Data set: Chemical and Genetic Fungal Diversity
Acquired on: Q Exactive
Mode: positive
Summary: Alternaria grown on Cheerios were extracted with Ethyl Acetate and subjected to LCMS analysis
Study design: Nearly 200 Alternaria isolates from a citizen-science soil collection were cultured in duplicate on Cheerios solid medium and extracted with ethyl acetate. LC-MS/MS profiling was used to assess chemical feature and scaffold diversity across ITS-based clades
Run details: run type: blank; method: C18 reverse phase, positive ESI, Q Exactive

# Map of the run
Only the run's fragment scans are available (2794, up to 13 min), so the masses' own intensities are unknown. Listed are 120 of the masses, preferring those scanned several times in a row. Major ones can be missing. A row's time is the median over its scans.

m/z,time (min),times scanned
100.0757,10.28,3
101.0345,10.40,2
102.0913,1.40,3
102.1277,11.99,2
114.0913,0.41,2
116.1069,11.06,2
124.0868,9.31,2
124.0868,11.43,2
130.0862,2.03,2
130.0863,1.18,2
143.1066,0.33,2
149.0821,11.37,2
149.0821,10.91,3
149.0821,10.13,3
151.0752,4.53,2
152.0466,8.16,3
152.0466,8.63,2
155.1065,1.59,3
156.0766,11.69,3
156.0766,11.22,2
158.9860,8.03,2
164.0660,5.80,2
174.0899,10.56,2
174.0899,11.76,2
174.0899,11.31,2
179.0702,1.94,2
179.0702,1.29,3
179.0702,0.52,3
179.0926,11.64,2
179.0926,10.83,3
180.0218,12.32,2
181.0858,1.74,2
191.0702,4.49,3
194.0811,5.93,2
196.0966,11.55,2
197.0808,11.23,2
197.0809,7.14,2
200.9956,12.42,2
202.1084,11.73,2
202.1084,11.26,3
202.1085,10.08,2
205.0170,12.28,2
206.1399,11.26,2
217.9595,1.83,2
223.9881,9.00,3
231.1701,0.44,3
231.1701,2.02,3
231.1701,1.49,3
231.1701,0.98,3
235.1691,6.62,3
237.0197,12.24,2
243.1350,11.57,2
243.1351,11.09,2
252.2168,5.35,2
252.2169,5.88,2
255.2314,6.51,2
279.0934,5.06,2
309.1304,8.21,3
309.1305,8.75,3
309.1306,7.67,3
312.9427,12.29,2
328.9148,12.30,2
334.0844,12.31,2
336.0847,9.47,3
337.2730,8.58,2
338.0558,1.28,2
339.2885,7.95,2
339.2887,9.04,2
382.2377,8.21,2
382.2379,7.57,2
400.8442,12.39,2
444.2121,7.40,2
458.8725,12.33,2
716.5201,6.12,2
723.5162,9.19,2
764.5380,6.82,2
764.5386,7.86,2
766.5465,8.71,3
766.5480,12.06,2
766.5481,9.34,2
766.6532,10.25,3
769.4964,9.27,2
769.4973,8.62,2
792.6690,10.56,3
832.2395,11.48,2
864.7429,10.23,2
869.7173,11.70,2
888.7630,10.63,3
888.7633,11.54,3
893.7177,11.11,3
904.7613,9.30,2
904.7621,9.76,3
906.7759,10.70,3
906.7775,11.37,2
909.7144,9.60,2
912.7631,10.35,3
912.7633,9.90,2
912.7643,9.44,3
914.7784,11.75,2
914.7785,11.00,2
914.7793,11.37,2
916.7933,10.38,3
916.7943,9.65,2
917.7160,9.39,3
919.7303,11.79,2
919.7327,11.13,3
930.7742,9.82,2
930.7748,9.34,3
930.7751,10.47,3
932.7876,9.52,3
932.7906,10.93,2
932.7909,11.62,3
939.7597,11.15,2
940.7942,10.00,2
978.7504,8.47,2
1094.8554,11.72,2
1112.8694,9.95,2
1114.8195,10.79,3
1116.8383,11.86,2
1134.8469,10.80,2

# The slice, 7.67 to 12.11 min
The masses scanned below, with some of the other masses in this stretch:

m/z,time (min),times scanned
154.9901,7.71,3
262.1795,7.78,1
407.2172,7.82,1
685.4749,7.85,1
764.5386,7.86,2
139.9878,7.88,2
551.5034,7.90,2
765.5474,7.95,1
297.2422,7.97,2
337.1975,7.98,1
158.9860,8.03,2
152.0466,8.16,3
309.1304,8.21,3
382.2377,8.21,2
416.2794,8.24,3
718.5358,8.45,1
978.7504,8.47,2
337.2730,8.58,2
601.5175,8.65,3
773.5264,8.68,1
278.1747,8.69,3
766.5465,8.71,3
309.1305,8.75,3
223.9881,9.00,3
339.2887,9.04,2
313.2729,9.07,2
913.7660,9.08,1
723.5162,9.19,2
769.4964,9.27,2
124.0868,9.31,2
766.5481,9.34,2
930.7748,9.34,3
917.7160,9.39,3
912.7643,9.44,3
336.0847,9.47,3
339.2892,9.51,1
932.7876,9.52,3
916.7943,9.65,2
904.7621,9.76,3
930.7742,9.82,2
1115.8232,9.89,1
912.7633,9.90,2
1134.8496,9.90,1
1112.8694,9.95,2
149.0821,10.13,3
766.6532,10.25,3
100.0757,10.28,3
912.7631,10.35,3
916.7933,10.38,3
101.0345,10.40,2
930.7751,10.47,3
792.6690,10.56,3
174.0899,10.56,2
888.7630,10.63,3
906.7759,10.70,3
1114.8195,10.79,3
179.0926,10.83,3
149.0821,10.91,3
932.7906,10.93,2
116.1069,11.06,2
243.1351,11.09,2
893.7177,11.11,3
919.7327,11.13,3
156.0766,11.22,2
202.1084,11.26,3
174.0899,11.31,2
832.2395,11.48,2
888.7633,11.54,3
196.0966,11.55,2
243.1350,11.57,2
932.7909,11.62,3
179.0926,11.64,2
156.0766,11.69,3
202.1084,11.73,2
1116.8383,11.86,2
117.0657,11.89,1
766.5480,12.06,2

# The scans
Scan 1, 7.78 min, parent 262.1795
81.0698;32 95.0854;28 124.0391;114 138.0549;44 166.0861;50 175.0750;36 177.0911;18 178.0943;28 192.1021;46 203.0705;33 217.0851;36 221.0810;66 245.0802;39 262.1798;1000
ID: Likely formula C16H23NO2 ([M+H]+, ion C16H24NO2+).
Fragment ions: 262.1798 = precursor; 192.1021 = C11H14NO2+ loss of C5H10; 177.0911 = C11H13O2+ loss of C5H11N; 175.0750 = C11H11O2+ loss of C5H13N; 166.0861 = C9H12NO2+ loss of C7H12; 138.0549 = C7H8NO2+; 124.0391 = C6H6NO2+; 95.0854 = C7H11+; 81.0698 = C6H9+
Chance of each structure for C16H23NO2 [M+H]+: C=CC1(C)CC(C)CC(C)C1c1c(O)cc[nH]c1=O, p=0.30; deoxy-PF1140, CC1CC(C)C2c3c(ccnc3O)OC(C)C2(C)C1, p=0.06; CCC1CC(CC)C2C3CC(c4c(O)[nH]c(O)c43)C12, p=0.05; Hypocrellutin C, CC1CC(C)C2c3c(O)ccnc3OC(C)(C1)C2C, p=0.03; none of these, p=0.56

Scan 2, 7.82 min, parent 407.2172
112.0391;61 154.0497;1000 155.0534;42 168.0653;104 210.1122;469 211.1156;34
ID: Tentative composition C24H32NaO4+. This ion alone may not settle the call. Some main peaks are unassigned, so the spectrum may be mixed.

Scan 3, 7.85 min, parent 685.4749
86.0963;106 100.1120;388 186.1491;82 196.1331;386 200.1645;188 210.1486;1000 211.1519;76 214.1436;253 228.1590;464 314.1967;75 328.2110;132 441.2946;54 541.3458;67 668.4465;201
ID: Likely formula C35H61N3O9 ([M+NH4]+, ion C35H65N4O9+).
Fragment ions: 668.4465 = C35H62N3O9+ loss of NH3; 441.2946 = C23H41N2O6+; 328.2110 = C17H30NO5+; 314.1967 = C16H28NO5+; 228.1590 = C12H22NO3+; 214.1436 = C11H20NO3+; 210.1486 = C12H20NO2+; 200.1645 = C11H22NO2+; 196.1331 = C11H18NO2+; 186.1491 = C10H20NO2+; 100.1120 = C6H14N+; 86.0963 = C5H12N+
Chance of each structure for C35H61N3O9 [M+NH4]+: Enniatin A1, CCC(C)C1C(=O)OC(C(C)C)C(=O)N(C)C(C(C)CC)C(=O)OC(C(C)C)C(=O)N(C)C(C(C)C)C(=O)OC(C(C)C)C(=O)N1C, p=0.10; CCC(C)C1C(=O)OC(C(C)C)C(=O)N(C)C(CC(C)C)C(=O)OC(C(C)C)C(=O)N(C)C(C(C)C)C(=O)OC(C(C)C)C(=O)N1C, p=0.03; none of these, p=0.87

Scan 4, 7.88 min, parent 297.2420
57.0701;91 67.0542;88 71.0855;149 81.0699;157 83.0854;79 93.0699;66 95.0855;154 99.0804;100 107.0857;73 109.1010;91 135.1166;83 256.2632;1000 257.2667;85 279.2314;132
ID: Ion formula C18H33O3+; adduct and structure open. Some main peaks are unassigned, so the spectrum may be mixed.

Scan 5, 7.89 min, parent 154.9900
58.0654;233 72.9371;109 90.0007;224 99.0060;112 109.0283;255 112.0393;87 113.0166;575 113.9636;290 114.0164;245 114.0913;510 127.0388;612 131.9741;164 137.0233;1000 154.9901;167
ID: Reads as iron adduct ion (FeC4H7N2O+). This scan alone may not settle the call.

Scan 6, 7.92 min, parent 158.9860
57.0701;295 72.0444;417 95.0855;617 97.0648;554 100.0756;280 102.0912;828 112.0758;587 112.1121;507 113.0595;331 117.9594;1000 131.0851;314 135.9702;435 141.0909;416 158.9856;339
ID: No annotation.

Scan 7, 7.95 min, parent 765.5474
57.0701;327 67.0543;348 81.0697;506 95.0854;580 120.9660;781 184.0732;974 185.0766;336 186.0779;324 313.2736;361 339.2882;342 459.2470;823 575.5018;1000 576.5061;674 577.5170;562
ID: Small ions: 95.0854 C7H11+, 81.0697 C6H9+, 67.0543 C5H7+, 57.0701 C4H9+.

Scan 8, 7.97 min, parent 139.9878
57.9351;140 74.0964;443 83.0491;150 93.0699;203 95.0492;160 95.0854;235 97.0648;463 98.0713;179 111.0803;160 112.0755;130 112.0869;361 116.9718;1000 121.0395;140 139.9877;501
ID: Unknown.

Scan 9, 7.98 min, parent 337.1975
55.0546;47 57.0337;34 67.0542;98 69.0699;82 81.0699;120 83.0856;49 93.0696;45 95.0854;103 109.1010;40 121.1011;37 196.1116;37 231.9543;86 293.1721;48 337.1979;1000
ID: Small ions: 121.1011 C9H13+, 109.1010 C8H13+, 95.0854 C7H11+, 93.0696 C7H9+, 83.0856 C6H11+, 81.0699 C6H9+, 69.0699 C5H9+, 67.0542 C5H7+, 57.0337 C3H5O+, 55.0546 C4H7+.

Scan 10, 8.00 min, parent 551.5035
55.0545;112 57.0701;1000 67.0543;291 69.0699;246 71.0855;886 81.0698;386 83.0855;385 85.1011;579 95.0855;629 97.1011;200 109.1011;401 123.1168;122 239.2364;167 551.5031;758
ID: Ion formula C35H67O4+; adduct and structure open.
Fragment ions: 551.5031 = precursor; 239.2364 = C16H31O+; 123.1168 = C9H15+; 109.1011 = C8H13+; 97.1011 = C7H13+; 95.0855 = C7H11+; 85.1011 = C6H13+; 83.0855 = C6H11+; 81.0698 = C6H9+; 71.0855 = C5H11+; 69.0699 = C5H9+; 67.0543 = C5H7+; 57.0701 = C4H9+; 55.0545 = C4H7+

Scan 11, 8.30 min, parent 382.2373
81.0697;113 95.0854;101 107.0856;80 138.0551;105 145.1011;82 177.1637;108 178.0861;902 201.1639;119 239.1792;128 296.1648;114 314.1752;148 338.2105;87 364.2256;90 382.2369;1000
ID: Ion formula C24H32NO3+; adduct and structure open.
Fragment ions: 382.2369 = precursor; 364.2256 = C24H30NO2+ loss of H2O; 338.2105 = C22H28NO2+ loss of C2H4O; 314.1752 = C19H24NO3+ loss of C5H8; 296.1648 = C19H22NO2+ loss of C5H10O; 239.1792 = C18H23+; 201.1639 = C15H21+; 178.0861 = C10H12NO2+; 177.1637 = C13H21+; 145.1011 = C11H13+; 138.0551 = C7H8NO2+; 107.0856 = C8H11+; 95.0854 = C7H11+; 81.0697 = C6H9+

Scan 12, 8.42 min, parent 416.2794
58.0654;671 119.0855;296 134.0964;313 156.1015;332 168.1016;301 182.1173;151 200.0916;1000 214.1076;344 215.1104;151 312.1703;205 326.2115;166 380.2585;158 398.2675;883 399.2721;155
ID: Likely formula C25H37NO4 ([M+H]+, ion C25H38NO4+).
Fragment ions: 398.2675 = C25H36NO3+ loss of H2O; 380.2585 = C25H34NO2+ loss of 2 H2O; 326.2115 = C21H28NO2+ loss of C4H10O2; 214.1076 = C10H16NO4+; 200.0916 = C9H14NO4+; 182.1173 = C10H16NO2+; 168.1016 = C9H14NO2+; 156.1015 = C8H14NO2+; 134.0964 = C9H12N+; 119.0855 = C9H11+; 58.0654 = C3H8N+
Chance of each structure for C25H37NO4 [M+H]+: CC1CC(C)C2C(C=CC(C3(C)OC3C)C2C(=O)C2=C(O)C(C(C)C)N(C)C2=O)C1, p=0.27; none of these, p=0.73

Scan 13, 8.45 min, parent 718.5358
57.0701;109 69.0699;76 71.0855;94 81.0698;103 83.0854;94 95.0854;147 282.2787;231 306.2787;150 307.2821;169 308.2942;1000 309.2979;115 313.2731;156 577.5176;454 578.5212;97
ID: phosphatidylethanolamine; PE 34:1; C39H76NO8P; [M+H]+.
Fragment ions: 577.5176 = C37H69O4+; 313.2731 = C19H37O3+; 308.2942 = C20H38NO+; 306.2787 = C20H36NO+; 282.2787 = C18H36NO+; 95.0854 = C7H11+; 83.0854 = C6H11+; 81.0698 = C6H9+; 71.0855 = C5H11+; 69.0699 = C5H9+; 57.0701 = C4H9+

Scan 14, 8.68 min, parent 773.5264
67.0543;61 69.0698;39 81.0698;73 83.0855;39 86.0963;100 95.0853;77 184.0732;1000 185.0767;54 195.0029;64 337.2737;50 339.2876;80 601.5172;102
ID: Small ions: 95.0853 C7H11+, 86.0963 C5H12N+, 81.0698 C6H9+, 67.0543 C5H7+.

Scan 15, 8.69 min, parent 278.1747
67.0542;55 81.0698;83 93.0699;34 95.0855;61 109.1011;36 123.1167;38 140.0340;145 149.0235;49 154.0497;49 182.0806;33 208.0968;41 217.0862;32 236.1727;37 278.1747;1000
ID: Likely formula C16H23NO3 ([M+H]+, ion C16H24NO3+).
Fragment ions: 278.1747 = precursor; 208.0968 = C11H14NO3+ loss of C5H10; 182.0806 = C9H12NO3+ loss of C7H12; 154.0497 = C7H8NO3+; 149.0235 = C8H5O3+; 140.0340 = C6H6NO3+; 123.1167 = C9H15+; 109.1011 = C8H13+; 95.0855 = C7H11+; 93.0699 = C7H9+; 81.0698 = C6H9+; 67.0542 = C5H7+
Chance of each structure for C16H23NO3 [M+H]+: Cordypyridone B, C=CC1(C)CC(C)CC(C)C1c1c(O)ccn(O)c1=O, p=0.18; CC1CC(C)C2c3c(ccn(O)c3=O)OC(C)C2(C)C1, p=0.08; Asperpyridone A, COn1ccc2c(c1=O)C1C(C)CC(C)CC1C(C)O2, p=0.04; Hypocrellutin A, CC1CC(C)C2c3c(ccn(O)c3=O)OC(C)(C1)C2C, p=0.04; Methyl pyridoxatin, C=CC1CC(C)CC(C)C1c1c(O)ccn(OC)c1=O, p=0.03; none of these, p=0.63

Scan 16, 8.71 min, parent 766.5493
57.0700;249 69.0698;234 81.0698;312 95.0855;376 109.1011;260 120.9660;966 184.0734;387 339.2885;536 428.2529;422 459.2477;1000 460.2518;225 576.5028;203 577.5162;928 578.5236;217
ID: Small ions: 109.1011 C8H13+, 95.0855 C7H11+, 81.0698 C6H9+, 69.0698 C5H9+, 57.0700 C4H9+.

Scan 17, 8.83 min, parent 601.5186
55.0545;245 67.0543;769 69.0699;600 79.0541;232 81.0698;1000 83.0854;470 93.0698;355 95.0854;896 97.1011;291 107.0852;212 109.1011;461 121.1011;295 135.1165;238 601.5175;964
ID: Ion formula C39H69O4+; adduct and structure open. Likely class: Glycerolipids.
Fragment ions: 601.5175 = precursor; 135.1165 = C10H15+; 121.1011 = C9H13+; 109.1011 = C8H13+; 107.0852 = C8H11+; 97.1011 = C7H13+; 95.0854 = C7H11+; 93.0698 = C7H9+; 83.0854 = C6H11+; 81.0698 = C6H9+; 79.0541 = C6H7+; 69.0699 = C5H9+; 67.0543 = C5H7+; 55.0545 = C4H7+

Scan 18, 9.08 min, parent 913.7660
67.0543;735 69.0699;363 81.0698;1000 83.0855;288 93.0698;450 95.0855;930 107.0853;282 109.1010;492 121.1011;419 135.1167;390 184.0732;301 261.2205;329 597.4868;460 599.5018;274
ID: Small ions: 135.1167 C10H15+, 121.1011 C9H13+, 109.1010 C8H13+, 107.0853 C8H11+, 95.0855 C7H11+, 93.0698 C7H9+, 83.0855 C6H11+, 81.0698 C6H9+, 69.0699 C5H9+, 67.0543 C5H7+.

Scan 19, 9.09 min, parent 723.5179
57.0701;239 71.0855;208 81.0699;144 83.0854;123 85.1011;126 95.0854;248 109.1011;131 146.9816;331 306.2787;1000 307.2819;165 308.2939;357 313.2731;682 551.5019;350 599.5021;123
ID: Tentative composition C38H76O10P+. Likely class: Glycerophospholipids.
Fragment ions: 551.5019 = C35H67O4+; 313.2731 = C19H37O3+; 109.1011 = C8H13+; 95.0854 = C7H11+; 85.1011 = C6H13+; 83.0854 = C6H11+; 81.0699 = C6H9+; 71.0855 = C5H11+; 57.0701 = C4H9+

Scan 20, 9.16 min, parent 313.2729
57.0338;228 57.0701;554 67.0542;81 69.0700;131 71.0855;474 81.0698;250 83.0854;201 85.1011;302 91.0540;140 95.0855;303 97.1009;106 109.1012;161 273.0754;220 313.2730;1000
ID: Ion formula C19H37O3+; adduct and structure open.
Fragment ions: 313.2730 = precursor; 109.1012 = C8H13+; 97.1009 = C7H13+; 95.0855 = C7H11+; 91.0540 = C7H7+; 85.1011 = C6H13+; 83.0854 = C6H11+; 81.0698 = C6H9+; 71.0855 = C5H11+; 69.0700 = C5H9+; 67.0542 = C5H7+; 57.0701 = C4H9+; 57.0338 = C3H5O+

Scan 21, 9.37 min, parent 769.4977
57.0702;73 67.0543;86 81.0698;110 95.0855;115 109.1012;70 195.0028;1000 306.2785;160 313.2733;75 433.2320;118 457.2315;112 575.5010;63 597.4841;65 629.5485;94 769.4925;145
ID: Likely formula C40H75O10P ([M+Na]+, ion C40H75NaO10P+). Likely class: Glycerophospholipids.
Fragment ions: 769.4925 = precursor; 629.5485 = C39H74NaO4+; 457.2315 = C21H39NaO7P+; 433.2320 = C19H39NaO7P+; 313.2733 = C19H37O3+; 195.0028 = C3H9NaO6P+; 109.1012 = C8H13+; 95.0855 = C7H11+; 81.0698 = C6H9+; 67.0543 = C5H7+; 57.0702 = C4H9+

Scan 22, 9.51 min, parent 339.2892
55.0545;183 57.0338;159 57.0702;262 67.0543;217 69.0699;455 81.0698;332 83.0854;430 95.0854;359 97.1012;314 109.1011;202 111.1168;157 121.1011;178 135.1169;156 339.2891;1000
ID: Ion formula C21H39O3+; adduct and structure open. Likely class: Glycerolipids.
Fragment ions: 339.2891 = precursor; 135.1169 = C10H15+; 121.1011 = C9H13+; 111.1168 = C8H15+; 109.1011 = C8H13+; 97.1012 = C7H13+; 95.0854 = C7H11+; 83.0854 = C6H11+; 81.0698 = C6H9+; 69.0699 = C5H9+; 67.0543 = C5H7+; 57.0702 = C4H9+; 57.0338 = C3H5O+; 55.0545 = C4H7+

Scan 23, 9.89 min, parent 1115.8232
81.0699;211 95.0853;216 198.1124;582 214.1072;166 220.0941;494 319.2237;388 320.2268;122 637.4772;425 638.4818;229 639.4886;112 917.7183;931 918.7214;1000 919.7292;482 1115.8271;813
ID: Small ions: 95.0853 C7H11+, 81.0699 C6H9+.

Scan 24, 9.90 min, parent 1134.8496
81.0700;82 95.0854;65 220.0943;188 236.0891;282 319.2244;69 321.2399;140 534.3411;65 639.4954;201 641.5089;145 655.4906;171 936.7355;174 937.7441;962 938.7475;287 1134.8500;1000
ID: Small ions: 95.0854 C7H11+, 81.0700 C6H9+.

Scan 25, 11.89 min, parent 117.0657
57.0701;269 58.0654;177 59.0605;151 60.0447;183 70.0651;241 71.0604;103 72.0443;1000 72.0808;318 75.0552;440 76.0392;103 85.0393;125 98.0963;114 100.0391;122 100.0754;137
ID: Likely formula C4H8N2O2 ([M+H]+, ion C4H9N2O2+).
Fragment ions: 100.0391 = C4H6NO2+ loss of NH3; 85.0393 = C3H5N2O+ loss of CH4O; 76.0392 = C2H6NO2+ loss of C2H3N; 75.0552 = C2H7N2O+ loss of C2H2O; 72.0443 = C3H6NO+ loss of CH3NO; 71.0604 = C3H7N2+ loss of CH2O2; 60.0447 = C2H6NO+ loss of C2H3NO; 59.0605 = C2H7N2+ loss of C2H2O2; 58.0654 = C3H8N+ loss of CHNO2

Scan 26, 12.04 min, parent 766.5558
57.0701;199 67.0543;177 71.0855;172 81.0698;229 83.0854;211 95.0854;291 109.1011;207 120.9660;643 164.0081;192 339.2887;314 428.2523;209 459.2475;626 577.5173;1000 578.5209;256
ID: [M+NH4]+ of PG 34:1, C40H77O10P (rule-based lipid annotation).
Fragment ions: 577.5173 = C37H69O4+; 339.2887 = C21H39O3+; 109.1011 = C8H13+; 95.0854 = C7H11+; 83.0854 = C6H11+; 81.0698 = C6H9+; 71.0855 = C5H11+; 67.0543 = C5H7+; 57.0701 = C4H9+

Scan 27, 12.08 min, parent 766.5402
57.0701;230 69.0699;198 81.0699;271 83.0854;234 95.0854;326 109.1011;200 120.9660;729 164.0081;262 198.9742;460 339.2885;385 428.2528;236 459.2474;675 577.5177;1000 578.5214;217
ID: Small ions: 109.1011 C8H13+, 95.0854 C7H11+, 83.0854 C6H11+, 81.0699 C6H9+, 69.0699 C5H9+, 57.0701 C4H9+.

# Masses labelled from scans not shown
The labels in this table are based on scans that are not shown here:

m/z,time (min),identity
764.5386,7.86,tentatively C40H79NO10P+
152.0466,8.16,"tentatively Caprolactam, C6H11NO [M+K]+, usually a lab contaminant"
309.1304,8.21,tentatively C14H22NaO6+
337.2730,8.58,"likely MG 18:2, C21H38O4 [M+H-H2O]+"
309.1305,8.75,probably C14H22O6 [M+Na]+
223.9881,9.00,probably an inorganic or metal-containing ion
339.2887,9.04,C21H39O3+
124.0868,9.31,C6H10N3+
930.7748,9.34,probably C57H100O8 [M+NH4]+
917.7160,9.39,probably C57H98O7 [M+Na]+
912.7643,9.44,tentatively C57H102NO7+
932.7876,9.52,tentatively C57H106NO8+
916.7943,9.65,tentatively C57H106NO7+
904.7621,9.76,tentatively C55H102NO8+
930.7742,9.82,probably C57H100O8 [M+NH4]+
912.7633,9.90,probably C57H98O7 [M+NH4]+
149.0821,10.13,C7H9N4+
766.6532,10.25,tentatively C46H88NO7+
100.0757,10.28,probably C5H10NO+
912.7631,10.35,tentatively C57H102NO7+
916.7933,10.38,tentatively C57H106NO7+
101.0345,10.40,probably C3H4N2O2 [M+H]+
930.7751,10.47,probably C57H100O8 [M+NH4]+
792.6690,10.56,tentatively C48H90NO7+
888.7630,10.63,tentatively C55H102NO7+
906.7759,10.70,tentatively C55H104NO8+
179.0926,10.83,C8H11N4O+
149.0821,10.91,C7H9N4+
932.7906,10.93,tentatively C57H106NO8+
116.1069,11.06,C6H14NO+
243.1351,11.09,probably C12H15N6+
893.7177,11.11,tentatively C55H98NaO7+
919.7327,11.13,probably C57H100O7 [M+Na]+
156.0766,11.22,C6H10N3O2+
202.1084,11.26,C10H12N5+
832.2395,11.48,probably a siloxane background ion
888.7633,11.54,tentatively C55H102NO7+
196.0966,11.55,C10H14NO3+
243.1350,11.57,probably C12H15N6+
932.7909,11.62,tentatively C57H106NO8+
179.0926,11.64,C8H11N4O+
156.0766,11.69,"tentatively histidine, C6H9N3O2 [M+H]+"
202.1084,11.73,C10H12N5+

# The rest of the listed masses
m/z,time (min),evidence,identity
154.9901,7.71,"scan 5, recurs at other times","probably an iron adduct ion (perhaps background, or a peak's tail)"
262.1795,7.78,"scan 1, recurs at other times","probably C16H23NO2 [M+H]+ (perhaps background, or a peak's tail)"
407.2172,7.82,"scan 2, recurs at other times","tentatively C24H32NaO4+ (the spectrum may be mixed) (perhaps background, or a peak's tail)"
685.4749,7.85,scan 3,probably C35H61N3O9 [M+NH4]+
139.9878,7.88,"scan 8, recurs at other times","unknown (perhaps background, or a peak's tail)"
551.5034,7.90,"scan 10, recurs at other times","C35H67O4+ (perhaps background, or a peak's tail)"
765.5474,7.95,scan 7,unknown
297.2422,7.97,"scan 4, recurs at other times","probably C18H33O3+ (the spectrum may be mixed) (perhaps background, or a peak's tail)"
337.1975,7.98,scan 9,unknown
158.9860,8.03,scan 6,unknown
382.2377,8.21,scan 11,C24H32NO3+
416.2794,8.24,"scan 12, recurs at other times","probably C25H37NO4 [M+H]+ (perhaps background, or a peak's tail)"
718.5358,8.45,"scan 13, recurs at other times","PE 34:1, C39H76NO8P [M+H]+ (perhaps background, or a peak's tail)"
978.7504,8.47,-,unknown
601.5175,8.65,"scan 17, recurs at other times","C39H69O4+ (perhaps background, or a peak's tail)"
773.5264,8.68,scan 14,unknown
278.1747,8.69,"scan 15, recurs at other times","probably C16H23NO3 [M+H]+ (perhaps background, or a peak's tail)"
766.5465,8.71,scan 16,unknown
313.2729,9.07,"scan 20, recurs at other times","C19H37O3+ (perhaps background, or a peak's tail)"
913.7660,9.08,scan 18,unknown
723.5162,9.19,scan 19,tentatively C38H76O10P+
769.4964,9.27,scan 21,probably C40H75O10P [M+Na]+
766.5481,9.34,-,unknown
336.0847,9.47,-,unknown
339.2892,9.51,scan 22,C21H39O3+
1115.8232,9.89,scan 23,unknown
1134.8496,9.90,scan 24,unknown
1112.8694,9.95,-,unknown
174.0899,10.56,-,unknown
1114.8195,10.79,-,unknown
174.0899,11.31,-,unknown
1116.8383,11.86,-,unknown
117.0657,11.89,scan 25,probably C4H8N2O2 [M+H]+
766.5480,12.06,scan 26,"PG 34:1 or its isomer BMP, C40H77O10P [M+NH4]+"